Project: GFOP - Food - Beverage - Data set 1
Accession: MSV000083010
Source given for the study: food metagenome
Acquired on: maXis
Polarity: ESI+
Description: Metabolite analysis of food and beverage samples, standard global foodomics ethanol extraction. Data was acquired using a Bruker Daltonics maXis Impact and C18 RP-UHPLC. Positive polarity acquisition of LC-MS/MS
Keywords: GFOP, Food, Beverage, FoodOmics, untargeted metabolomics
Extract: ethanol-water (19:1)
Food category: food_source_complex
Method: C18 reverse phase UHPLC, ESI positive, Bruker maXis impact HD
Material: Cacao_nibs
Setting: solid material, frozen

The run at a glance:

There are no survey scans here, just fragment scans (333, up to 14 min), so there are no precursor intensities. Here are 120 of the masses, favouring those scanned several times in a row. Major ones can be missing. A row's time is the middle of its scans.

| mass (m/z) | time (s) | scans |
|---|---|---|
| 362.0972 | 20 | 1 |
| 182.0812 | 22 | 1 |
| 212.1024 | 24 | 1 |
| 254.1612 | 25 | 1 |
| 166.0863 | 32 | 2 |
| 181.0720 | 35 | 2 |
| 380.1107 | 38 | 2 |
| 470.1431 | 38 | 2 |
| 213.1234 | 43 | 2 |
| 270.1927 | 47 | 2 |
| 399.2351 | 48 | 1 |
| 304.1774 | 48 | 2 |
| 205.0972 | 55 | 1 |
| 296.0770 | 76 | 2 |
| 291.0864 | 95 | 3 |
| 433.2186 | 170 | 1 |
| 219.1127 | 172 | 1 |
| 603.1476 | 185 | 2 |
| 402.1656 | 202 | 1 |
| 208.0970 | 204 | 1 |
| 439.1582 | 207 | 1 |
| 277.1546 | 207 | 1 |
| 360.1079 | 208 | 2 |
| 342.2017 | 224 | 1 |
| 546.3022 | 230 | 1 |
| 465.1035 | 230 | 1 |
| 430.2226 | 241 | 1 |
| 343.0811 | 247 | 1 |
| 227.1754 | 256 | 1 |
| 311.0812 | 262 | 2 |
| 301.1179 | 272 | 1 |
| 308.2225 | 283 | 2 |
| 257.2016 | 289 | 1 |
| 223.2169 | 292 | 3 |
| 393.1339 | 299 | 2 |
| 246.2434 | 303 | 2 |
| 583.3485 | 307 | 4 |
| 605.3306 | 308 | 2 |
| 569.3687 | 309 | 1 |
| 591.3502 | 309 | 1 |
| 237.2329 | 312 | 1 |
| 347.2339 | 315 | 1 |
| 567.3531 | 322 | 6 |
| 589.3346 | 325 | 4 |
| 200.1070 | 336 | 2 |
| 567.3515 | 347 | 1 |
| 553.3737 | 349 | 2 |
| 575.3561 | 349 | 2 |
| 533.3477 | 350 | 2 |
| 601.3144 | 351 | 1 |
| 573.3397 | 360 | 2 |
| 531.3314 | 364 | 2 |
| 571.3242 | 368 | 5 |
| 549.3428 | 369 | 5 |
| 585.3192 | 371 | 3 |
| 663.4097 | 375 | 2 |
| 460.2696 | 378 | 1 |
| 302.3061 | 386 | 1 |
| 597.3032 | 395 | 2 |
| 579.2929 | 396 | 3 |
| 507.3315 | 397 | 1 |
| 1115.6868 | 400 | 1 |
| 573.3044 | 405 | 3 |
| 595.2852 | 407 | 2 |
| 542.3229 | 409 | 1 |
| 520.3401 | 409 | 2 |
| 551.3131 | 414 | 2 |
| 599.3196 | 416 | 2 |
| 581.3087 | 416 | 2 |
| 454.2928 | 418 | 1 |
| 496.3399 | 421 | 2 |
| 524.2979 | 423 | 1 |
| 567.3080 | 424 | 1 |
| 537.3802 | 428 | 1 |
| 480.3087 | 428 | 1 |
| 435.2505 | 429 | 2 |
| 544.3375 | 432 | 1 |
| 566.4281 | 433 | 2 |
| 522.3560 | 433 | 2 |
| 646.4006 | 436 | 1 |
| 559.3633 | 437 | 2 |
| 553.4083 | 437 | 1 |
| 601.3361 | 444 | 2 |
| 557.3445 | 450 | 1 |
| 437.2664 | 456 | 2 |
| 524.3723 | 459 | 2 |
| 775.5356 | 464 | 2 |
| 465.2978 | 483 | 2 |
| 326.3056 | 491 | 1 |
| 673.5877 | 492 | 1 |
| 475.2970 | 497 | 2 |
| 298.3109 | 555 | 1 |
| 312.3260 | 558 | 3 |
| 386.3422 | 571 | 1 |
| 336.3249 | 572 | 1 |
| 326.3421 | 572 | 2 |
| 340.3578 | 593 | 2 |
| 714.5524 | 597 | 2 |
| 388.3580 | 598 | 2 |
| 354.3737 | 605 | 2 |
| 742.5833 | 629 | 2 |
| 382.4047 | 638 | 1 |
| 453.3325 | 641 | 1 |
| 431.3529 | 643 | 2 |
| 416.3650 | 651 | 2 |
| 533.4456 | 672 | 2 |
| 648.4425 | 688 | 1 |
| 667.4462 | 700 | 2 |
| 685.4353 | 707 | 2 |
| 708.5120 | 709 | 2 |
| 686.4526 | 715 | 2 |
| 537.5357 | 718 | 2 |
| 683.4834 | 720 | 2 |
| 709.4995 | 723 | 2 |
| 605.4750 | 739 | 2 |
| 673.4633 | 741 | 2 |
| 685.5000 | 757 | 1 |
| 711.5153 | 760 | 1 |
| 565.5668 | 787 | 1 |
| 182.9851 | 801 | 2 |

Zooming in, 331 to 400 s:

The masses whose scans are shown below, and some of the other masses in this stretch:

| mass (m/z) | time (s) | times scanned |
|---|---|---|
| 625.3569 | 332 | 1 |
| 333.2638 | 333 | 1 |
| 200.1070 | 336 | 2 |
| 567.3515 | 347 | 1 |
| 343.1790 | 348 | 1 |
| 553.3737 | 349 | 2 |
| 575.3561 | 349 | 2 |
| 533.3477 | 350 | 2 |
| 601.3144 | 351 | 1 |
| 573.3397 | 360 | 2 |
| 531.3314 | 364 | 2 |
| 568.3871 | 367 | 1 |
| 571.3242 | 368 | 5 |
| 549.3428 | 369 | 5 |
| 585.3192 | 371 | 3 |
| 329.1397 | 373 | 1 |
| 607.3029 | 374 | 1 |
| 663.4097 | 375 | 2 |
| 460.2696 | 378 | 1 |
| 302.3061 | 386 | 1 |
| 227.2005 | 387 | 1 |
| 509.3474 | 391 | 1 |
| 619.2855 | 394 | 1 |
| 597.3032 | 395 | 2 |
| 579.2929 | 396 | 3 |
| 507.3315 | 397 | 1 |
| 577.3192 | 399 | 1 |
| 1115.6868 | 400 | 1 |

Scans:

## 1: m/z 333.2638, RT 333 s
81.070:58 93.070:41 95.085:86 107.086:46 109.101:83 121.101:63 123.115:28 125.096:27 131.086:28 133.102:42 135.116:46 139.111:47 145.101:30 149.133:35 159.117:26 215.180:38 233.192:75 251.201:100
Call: Ion formula probably C18H37O5+. Estimated probability 0.82.
Assigned peaks:
251.201 C16H27O2+
215.180 C16H23+
159.117 C12H15+
149.133 C11H17+
145.101 C11H13+
139.111 C9H15O+
135.116 C10H15+
131.086 C10H11+
125.096 C8H13O+
121.101 C9H13+
109.101 C8H13+
107.086 C8H11+
95.085 C7H11+
93.070 C7H9+
81.070 C6H9+

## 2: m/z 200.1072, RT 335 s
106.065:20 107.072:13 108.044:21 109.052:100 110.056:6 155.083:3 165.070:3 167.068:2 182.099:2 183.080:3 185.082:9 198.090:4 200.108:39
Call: Likely formula C13H13NO ([M+H]+, ion C13H14NO+). Estimated probability 1.00.
Assigned peaks:
200.108 C13H14NO+ (precursor)
109.052 C6H7NO+•
108.044 C6H6NO+ (C7H8 lost)
107.072 C7H9N+•
106.065 C7H8N+ (C6H6O lost)

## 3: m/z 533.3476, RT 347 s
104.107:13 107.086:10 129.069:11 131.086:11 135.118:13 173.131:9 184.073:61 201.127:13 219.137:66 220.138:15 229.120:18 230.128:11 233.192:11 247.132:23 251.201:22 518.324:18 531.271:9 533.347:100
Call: Low-mass fragments fit 131.086 C10H11+, 104.107 C5H14NO+. Commonly read as 104.107 (choline), though other structures fit. No confident formula. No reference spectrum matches.

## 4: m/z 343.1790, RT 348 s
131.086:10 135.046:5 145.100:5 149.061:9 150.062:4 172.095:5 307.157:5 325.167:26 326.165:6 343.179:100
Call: Precursor loses 2 H2O to 307.157. Low-mass fragments fit 131.086 C10H11+. No confident formula. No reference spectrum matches.

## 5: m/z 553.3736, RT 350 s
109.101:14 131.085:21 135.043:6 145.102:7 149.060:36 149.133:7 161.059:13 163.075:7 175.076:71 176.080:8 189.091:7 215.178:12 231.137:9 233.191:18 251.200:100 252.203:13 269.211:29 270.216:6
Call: The ion is C31H53O8+. Estimated probability 0.92.
Assigned peaks:
269.211 C16H29O3+
251.200 C16H27O2+
231.137 C15H19O2+
189.091 C12H13O2+
175.076 C11H11O2+
163.075 C10H11O2+
161.059 C10H9O2+
149.133 C11H17+
149.060 C9H9O2+
145.102 C11H13+
131.085 C10H11+
109.101 C8H13+

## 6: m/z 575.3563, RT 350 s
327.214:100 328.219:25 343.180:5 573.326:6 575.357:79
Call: Likely formula C31H52O8 ([M+Na]+, ion C31H52NaO8+). Another ion of the same compound would help confirm this. Estimated probability 0.86.
Assigned peaks:
575.357 C31H52NaO8+ (precursor)
327.214 C16H32NaO5+

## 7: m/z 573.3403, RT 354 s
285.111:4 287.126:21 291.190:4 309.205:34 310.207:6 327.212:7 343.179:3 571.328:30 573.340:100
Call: Ion formula probably C31H50NaO8+. Another ion of the same compound would help confirm this. Estimated probability 0.51.
Assigned peaks:
573.340 C31H50NaO8+ (precursor)
309.205 C18H29O4+
287.126 C15H20NaO4+
285.111 C17H17O4+

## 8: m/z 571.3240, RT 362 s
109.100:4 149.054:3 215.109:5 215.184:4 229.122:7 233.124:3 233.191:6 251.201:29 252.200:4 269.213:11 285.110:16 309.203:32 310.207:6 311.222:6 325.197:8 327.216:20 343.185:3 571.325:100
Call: Likely formula C31H48O8 ([M+Na]+, ion C31H48NaO8+). Another ion of the same compound would help confirm this. Estimated probability 0.72.
Assigned peaks:
571.325 C31H48NaO8+ (precursor)
327.216 C18H31O5+
325.197 C16H30NaO5+
311.222 C18H31O4+
309.203 C16H30NaO4+
285.110 C15H18NaO4+
251.201 C16H27O2+
233.191 C16H25O+
229.122 C15H17O2+

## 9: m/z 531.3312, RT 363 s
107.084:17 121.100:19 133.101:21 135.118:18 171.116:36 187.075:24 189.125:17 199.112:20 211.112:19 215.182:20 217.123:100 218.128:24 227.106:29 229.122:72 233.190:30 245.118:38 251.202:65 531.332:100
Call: Ion formula probably C31H47O7+. Estimated probability 0.54.
Assigned peaks:
531.332 C31H47O7+ (precursor)
245.118 C15H17O3+
233.190 C16H25O+
229.122 C15H17O2+
227.106 C15H15O2+
217.123 C14H17O2+
211.112 C15H15O+
199.112 C14H15O+
187.075 C12H11O2+
171.116 C13H15+
133.101 C10H13+
121.100 C9H13+

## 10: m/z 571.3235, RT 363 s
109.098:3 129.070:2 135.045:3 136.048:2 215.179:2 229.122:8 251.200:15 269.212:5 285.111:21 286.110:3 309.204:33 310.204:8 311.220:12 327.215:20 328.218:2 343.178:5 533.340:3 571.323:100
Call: Likely formula C31H48O8 ([M+Na]+, ion C31H48NaO8+). Another ion of the same compound would help confirm this. Estimated probability 0.70.
Assigned peaks:
571.323 C31H48NaO8+ (precursor)
327.215 C16H32NaO5+
311.220 C16H32NaO4+
309.204 C16H30NaO4+
269.212 C16H29O3+
251.200 C16H27O2+
229.122 C15H17O2+
215.179 C16H23+
135.045 C8H7O2+
129.070 C10H9+

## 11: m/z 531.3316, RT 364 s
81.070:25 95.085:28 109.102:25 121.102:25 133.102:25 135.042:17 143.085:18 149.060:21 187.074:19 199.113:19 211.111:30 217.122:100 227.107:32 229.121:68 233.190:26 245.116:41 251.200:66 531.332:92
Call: Ion formula probably C31H47O7+. Estimated probability 0.54.
Assigned peaks:
531.332 C31H47O7+ (precursor)
251.200 C16H27O2+
233.190 C16H25O+
229.121 C15H17O2+
227.107 C15H15O2+
217.122 C14H17O2+
211.111 C15H15O+
199.113 C14H15O+
149.060 C9H9O2+
143.085 C11H11+
121.102 C9H13+
95.085 C7H11+
81.070 C6H9+

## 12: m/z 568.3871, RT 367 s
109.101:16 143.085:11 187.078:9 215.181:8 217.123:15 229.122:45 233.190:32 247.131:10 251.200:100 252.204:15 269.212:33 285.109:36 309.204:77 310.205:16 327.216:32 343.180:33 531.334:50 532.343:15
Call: Low-mass fragments fit 143.085 C11H11+, 109.101 C8H13+. No confident formula. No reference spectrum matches.

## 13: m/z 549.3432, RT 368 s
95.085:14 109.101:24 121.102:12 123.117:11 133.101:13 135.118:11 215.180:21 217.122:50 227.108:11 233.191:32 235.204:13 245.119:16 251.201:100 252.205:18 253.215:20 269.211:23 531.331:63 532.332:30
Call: Appears at about the same time as scan 8, and the two masses fit one molecule, C31H48O8, as [M+Na]+ there and [M+H]+ here. The ion is then C31H49O8+.
Assigned peaks:
531.331 C31H47O7+ (H2O lost)
269.211 C16H29O3+
253.215 C16H29O2+
251.201 C16H27O2+
233.191 C16H25O+
217.122 C14H17O2+
215.180 C16H23+
133.101 C10H13+
123.117 C9H15+
121.102 C9H13+
109.101 C8H13+
95.085 C7H11+

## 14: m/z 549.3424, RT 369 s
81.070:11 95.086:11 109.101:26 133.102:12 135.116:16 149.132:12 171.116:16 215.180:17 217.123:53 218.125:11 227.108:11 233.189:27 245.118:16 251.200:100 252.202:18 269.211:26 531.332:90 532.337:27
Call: Comes out with scan 8, and the two masses fit one molecule, C31H48O8, as [M+Na]+ there and [M+H]+ here. The ion is then C31H49O8+.
Assigned peaks:
531.332 C31H47O7+ (H2O lost)
269.211 C16H29O3+
251.200 C16H27O2+
245.118 C15H17O3+
233.189 C16H25O+
217.123 C14H17O2+
215.180 C16H23+
149.132 C11H17+
135.116 C10H15+
133.102 C10H13+
109.101 C8H13+
95.086 C7H11+
81.070 C6H9+

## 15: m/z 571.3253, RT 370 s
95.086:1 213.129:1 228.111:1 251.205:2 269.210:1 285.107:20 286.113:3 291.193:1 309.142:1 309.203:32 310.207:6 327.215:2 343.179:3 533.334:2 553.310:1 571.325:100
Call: Likely formula C31H48O8 ([M+Na]+, ion C31H48NaO8+). Another ion of the same compound would help confirm this. Estimated probability 0.72.
Assigned peaks:
571.325 C31H48NaO8+ (precursor)
309.203 C16H30NaO4+
291.193 C16H28NaO3+

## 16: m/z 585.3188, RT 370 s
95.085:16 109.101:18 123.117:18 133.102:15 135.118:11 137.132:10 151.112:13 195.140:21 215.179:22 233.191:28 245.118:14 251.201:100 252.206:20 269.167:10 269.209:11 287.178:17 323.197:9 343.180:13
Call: Low-mass fragments fit 151.112 C10H15O+, 137.132 C10H17+, 133.102 C10H13+, 123.117 C9H15+, 109.101 C8H13+. No confident formula. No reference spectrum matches.

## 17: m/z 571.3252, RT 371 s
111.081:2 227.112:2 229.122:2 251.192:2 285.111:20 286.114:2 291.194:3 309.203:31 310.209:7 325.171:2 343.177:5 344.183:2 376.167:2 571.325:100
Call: Likely formula C31H48O8 ([M+Na]+, ion C31H48NaO8+). Another ion of the same compound would help confirm this. Estimated probability 0.72.
Assigned peaks:
571.325 C31H48NaO8+ (precursor)
309.203 C16H30NaO4+
285.111 C17H17O4+
229.122 C15H17O2+
227.112 C8H19O7+
111.081 C7H11O+

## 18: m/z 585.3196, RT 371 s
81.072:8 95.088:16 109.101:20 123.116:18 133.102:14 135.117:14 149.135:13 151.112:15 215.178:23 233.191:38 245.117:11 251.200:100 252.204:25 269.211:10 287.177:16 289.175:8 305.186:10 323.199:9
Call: Low-mass fragments fit 151.112 C10H15O+, 135.117 C10H15+, 109.101 C8H13+. No confident formula. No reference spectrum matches.

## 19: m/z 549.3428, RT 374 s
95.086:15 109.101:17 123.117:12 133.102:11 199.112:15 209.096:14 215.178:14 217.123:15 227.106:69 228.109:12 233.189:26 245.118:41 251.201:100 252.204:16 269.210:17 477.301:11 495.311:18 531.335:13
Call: This mass peaks at the same time as that of scan 8, and the two masses fit one molecule, C31H48O8, as [M+Na]+ there and [M+H]+ here. The ion is then C31H49O8+.
Assigned peaks:
495.311 C31H43O5+ (3 H2O lost)
477.301 C31H41O4+
251.201 C16H27O2+
245.118 C15H17O3+
233.189 C16H25O+
227.106 C15H15O2+
217.123 C14H17O2+
209.096 C15H13O+
199.112 C14H15O+
133.102 C10H13+
123.117 C9H15+
109.101 C8H13+
95.086 C7H11+

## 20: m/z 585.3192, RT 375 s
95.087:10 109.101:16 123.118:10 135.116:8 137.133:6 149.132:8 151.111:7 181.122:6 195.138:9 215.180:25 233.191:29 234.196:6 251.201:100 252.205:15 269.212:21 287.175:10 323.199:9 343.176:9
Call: Low-mass fragments fit 149.132 C11H17+, 137.133 C10H17+, 109.101 C8H13+. No confident formula. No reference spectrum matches.

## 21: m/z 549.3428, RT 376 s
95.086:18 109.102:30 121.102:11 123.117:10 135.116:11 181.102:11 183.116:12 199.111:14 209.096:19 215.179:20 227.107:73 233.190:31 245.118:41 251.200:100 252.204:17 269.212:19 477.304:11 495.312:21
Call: This mass peaks at the same time as that of scan 8, and the two masses fit one molecule, C31H48O8, as [M+Na]+ there and [M+H]+ here. That would make the ion C31H49O8+.
Assigned peaks:
495.312 C31H43O5+ (3 H2O lost)
251.200 C16H27O2+
245.118 C15H17O3+
233.190 C16H25O+
227.107 C15H15O2+
215.179 C16H23+
209.096 C15H13O+
183.116 C14H15+
181.102 C14H13+
135.116 C10H15+
123.117 C9H15+
121.102 C9H13+
109.102 C8H13+
95.086 C7H11+

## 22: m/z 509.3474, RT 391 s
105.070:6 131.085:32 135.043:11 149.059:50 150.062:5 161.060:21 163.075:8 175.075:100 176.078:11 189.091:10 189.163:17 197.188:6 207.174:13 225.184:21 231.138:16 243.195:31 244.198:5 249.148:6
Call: Ion formula probably C29H49O7+. Estimated probability 0.87.
Assigned peaks:
249.148 C15H21O3+
243.195 C14H27O3+
231.138 C15H19O2+
225.184 C14H25O2+
207.174 C14H23O+
189.163 C14H21+
189.091 C12H13O2+
175.075 C11H11O2+
163.075 C10H11O2+
161.060 C10H9O2+
149.059 C9H9O2+
135.043 C8H7O2+
131.085 C10H11+
105.070 C8H9+

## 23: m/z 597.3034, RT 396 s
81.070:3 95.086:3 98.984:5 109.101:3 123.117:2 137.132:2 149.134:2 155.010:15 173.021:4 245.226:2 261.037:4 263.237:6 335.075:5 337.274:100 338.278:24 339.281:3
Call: Tentatively the lipid LPI 18:2 (C27H49O12P, [M+H]+). Estimated probability 0.67.
Assigned peaks:
337.274 C21H37O3+
335.075 C9H20O11P+
263.237 C18H31O+
261.037 C6H14O9P+
155.010 C3H8O5P+
98.984 H4O4P+

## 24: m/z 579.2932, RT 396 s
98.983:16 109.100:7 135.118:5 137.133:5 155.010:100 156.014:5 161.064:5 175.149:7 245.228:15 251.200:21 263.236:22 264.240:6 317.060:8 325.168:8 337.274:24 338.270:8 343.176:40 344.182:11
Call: Comes out with scan 23, and together they fit one molecule, C27H49O12P, as [M+H]+ there and [M+H-H2O]+ here. So this ion is probably C27H48O11P+.
Assigned peaks:
337.274 C21H37O3+
251.200 C16H27O2+
175.149 C13H19+
155.010 C3H8O5P+

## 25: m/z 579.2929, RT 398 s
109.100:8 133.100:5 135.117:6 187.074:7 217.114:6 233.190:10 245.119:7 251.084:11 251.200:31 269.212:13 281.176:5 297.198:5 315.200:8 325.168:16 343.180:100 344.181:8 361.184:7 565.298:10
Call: Comes out with scan 23, and together they fit one molecule, C27H49O12P, as [M+H]+ there and [M+H-H2O]+ here. So this ion is probably C27H48O11P+.

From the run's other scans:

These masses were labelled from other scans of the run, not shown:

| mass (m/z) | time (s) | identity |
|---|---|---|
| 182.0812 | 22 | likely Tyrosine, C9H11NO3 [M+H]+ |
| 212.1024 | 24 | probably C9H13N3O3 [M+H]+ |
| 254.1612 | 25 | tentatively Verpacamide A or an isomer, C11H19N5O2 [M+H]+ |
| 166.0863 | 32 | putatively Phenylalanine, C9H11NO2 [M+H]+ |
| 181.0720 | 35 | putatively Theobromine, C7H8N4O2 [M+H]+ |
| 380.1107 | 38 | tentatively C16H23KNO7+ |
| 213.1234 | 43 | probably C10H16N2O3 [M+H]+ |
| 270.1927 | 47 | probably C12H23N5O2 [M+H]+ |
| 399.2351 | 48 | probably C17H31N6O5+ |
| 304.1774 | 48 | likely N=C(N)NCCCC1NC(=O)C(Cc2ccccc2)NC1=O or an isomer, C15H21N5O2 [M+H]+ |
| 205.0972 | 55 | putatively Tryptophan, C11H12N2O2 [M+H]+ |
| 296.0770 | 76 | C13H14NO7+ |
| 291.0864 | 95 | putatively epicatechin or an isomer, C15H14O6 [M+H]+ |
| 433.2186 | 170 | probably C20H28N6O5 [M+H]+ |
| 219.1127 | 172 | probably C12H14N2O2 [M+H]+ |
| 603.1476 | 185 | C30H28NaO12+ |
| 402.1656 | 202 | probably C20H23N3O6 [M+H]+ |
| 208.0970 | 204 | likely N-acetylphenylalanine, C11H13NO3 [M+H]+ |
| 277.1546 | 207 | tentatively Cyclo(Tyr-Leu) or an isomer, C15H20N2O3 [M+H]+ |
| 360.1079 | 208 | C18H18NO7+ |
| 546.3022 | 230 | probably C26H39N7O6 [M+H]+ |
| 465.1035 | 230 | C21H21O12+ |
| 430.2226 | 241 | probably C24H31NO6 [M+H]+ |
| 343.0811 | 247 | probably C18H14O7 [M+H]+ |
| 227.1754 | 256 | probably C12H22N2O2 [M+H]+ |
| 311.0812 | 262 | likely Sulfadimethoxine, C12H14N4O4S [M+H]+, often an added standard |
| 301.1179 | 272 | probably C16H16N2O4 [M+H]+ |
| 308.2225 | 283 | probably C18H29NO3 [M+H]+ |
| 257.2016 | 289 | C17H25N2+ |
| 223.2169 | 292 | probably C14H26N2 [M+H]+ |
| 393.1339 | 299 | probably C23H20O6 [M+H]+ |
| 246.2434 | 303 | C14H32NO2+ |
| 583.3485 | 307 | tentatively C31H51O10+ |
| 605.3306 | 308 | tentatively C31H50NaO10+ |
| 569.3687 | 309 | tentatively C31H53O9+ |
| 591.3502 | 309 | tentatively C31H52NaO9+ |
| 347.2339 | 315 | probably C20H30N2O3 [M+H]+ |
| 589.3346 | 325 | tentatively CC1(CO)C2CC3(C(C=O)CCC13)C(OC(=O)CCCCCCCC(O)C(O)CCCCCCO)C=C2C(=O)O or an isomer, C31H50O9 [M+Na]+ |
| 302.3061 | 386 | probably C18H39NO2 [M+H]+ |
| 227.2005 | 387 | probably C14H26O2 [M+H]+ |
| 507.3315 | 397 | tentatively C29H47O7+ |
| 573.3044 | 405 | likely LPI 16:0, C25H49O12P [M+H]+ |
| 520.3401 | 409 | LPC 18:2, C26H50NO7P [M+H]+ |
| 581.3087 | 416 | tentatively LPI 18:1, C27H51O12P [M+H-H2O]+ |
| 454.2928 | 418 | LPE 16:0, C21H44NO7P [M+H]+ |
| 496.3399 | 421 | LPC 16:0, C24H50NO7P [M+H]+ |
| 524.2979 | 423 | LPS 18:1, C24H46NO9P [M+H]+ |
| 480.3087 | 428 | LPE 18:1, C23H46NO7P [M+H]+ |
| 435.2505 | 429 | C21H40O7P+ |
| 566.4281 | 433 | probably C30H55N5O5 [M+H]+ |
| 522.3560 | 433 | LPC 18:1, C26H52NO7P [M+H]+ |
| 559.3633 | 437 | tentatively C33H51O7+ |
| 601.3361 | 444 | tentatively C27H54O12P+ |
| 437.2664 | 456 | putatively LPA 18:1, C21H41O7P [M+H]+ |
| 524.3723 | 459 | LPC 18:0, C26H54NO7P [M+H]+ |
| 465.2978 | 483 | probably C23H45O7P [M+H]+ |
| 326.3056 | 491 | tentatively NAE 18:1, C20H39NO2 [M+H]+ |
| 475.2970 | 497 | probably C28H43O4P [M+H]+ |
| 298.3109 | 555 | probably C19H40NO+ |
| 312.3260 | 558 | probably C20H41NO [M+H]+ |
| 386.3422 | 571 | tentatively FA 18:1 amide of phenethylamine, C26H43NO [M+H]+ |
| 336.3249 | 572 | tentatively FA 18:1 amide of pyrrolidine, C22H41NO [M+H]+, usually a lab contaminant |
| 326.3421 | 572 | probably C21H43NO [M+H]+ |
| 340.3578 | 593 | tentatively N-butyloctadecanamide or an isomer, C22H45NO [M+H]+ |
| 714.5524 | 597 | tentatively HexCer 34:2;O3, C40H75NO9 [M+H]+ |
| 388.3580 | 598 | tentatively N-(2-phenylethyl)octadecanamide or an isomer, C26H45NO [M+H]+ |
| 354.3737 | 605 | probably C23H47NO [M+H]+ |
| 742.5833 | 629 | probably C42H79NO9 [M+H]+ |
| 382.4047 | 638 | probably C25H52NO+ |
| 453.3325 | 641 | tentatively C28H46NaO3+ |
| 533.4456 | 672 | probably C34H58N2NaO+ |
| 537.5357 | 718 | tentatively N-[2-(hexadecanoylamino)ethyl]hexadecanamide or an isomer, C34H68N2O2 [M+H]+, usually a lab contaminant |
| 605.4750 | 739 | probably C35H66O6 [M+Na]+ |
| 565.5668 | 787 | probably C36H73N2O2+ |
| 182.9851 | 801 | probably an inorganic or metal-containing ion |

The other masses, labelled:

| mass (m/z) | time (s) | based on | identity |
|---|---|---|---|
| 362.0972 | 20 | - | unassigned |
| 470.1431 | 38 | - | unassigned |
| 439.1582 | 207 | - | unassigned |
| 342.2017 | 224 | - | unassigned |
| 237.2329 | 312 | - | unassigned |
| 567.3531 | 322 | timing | probably [M+H]+ of the molecule that gives 589.3346 (C31H50O9) |
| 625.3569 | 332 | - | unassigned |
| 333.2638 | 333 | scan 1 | tentatively C18H37O5+ |
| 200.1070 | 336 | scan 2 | probably C13H13NO [M+H]+ |
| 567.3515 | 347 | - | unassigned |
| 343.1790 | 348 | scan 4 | unassigned |
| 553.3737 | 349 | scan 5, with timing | probably [M+H]+ of the molecule that gives 575.3561 (C31H52O8) |
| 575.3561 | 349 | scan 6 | probably C31H52O8 [M+Na]+ |
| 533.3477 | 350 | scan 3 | unassigned |
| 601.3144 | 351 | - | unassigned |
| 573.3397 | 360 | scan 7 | tentatively C31H50NaO8+ |
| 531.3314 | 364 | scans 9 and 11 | tentatively C31H47O7+ |
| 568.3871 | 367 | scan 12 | unassigned |
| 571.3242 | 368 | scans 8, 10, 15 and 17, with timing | probably [M+Na]+ of the molecule that gives 549.3428 (C31H48O8) |
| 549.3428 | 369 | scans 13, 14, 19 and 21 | probably C31H48O8 [M+H]+ |
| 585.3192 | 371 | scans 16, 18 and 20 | unassigned |
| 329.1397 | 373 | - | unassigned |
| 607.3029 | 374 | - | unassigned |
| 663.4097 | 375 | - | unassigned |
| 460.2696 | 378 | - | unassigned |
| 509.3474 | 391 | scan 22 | tentatively C29H49O7+ |
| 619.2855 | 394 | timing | probably [M+Na]+ of the molecule that gives 597.3032 (tentatively LPI 18:2) |
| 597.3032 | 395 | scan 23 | tentatively LPI 18:2, C27H49O12P [M+H]+ |
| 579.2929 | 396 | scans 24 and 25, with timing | probably [M+H-H2O]+ of the molecule that gives 597.3032 (tentatively LPI 18:2) |
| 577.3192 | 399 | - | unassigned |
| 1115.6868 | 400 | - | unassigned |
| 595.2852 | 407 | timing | probably [M+Na]+ of the molecule that gives 573.3044 (likely LPI 16:0) |
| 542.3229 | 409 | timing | probably [M+Na]+ of the molecule that gives 520.3401 (LPC 18:2) |
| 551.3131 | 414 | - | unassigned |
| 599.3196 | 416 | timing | probably [M+H]+ of the molecule that gives 581.3087 (tentatively LPI 18:1) |
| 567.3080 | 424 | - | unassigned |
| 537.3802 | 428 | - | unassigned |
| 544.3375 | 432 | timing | probably [M+Na]+ of the molecule that gives 522.3560 (LPC 18:1) |
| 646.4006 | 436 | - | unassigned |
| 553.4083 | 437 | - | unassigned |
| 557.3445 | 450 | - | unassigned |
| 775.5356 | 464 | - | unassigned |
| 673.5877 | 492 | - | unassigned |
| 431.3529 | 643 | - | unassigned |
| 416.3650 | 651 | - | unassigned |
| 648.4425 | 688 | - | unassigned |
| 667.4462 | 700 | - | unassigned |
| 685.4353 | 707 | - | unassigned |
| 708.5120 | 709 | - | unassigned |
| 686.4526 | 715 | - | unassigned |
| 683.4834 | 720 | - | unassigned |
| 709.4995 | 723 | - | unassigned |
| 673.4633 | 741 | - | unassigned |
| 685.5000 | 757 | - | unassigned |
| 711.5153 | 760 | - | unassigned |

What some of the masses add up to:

- At 325 s, 2 masses probably come from one molecule, tentatively CC1(CO)C2CC3(C(C=O)CCC13)C(OC(=O)CCCCCCCC(O)C(O)CCCCCCO)C=C2C(=O)O or an isomer (C31H50O9): 589.3346 [M+Na]+ and 567.3531 [M+H]+.
- At 349 s, 2 masses probably come from one molecule, C31H52O8: 575.3561 [M+Na]+ and 553.3737 [M+H]+.
- At 369 s, 2 masses probably come from one molecule, C31H48O8: 549.3428 [M+H]+ and 571.3242 [M+Na]+.
- At 395 s, 3 masses probably come from one molecule, tentatively LPI 18:2 (C27H49O12P): 597.3032 [M+H]+, 619.2855 [M+Na]+ and 579.2929 [M+H-H2O]+.
- At 405 s, 2 masses probably come from one molecule, likely LPI 16:0 (C25H49O12P): 573.3044 [M+H]+ and 595.2852 [M+Na]+.
- At 409 s, 2 masses probably come from one molecule, LPC 18:2 (C26H50NO7P): 520.3401 [M+H]+ and 542.3229 [M+Na]+.
- At 416 s, 2 masses probably come from one molecule, tentatively LPI 18:1 (C27H51O12P): 581.3087 [M+H-H2O]+ and 599.3196 [M+H]+.
- At 433 s, 2 masses probably come from one molecule, LPC 18:1 (C26H52NO7P): 522.3560 [M+H]+ and 544.3375 [M+Na]+.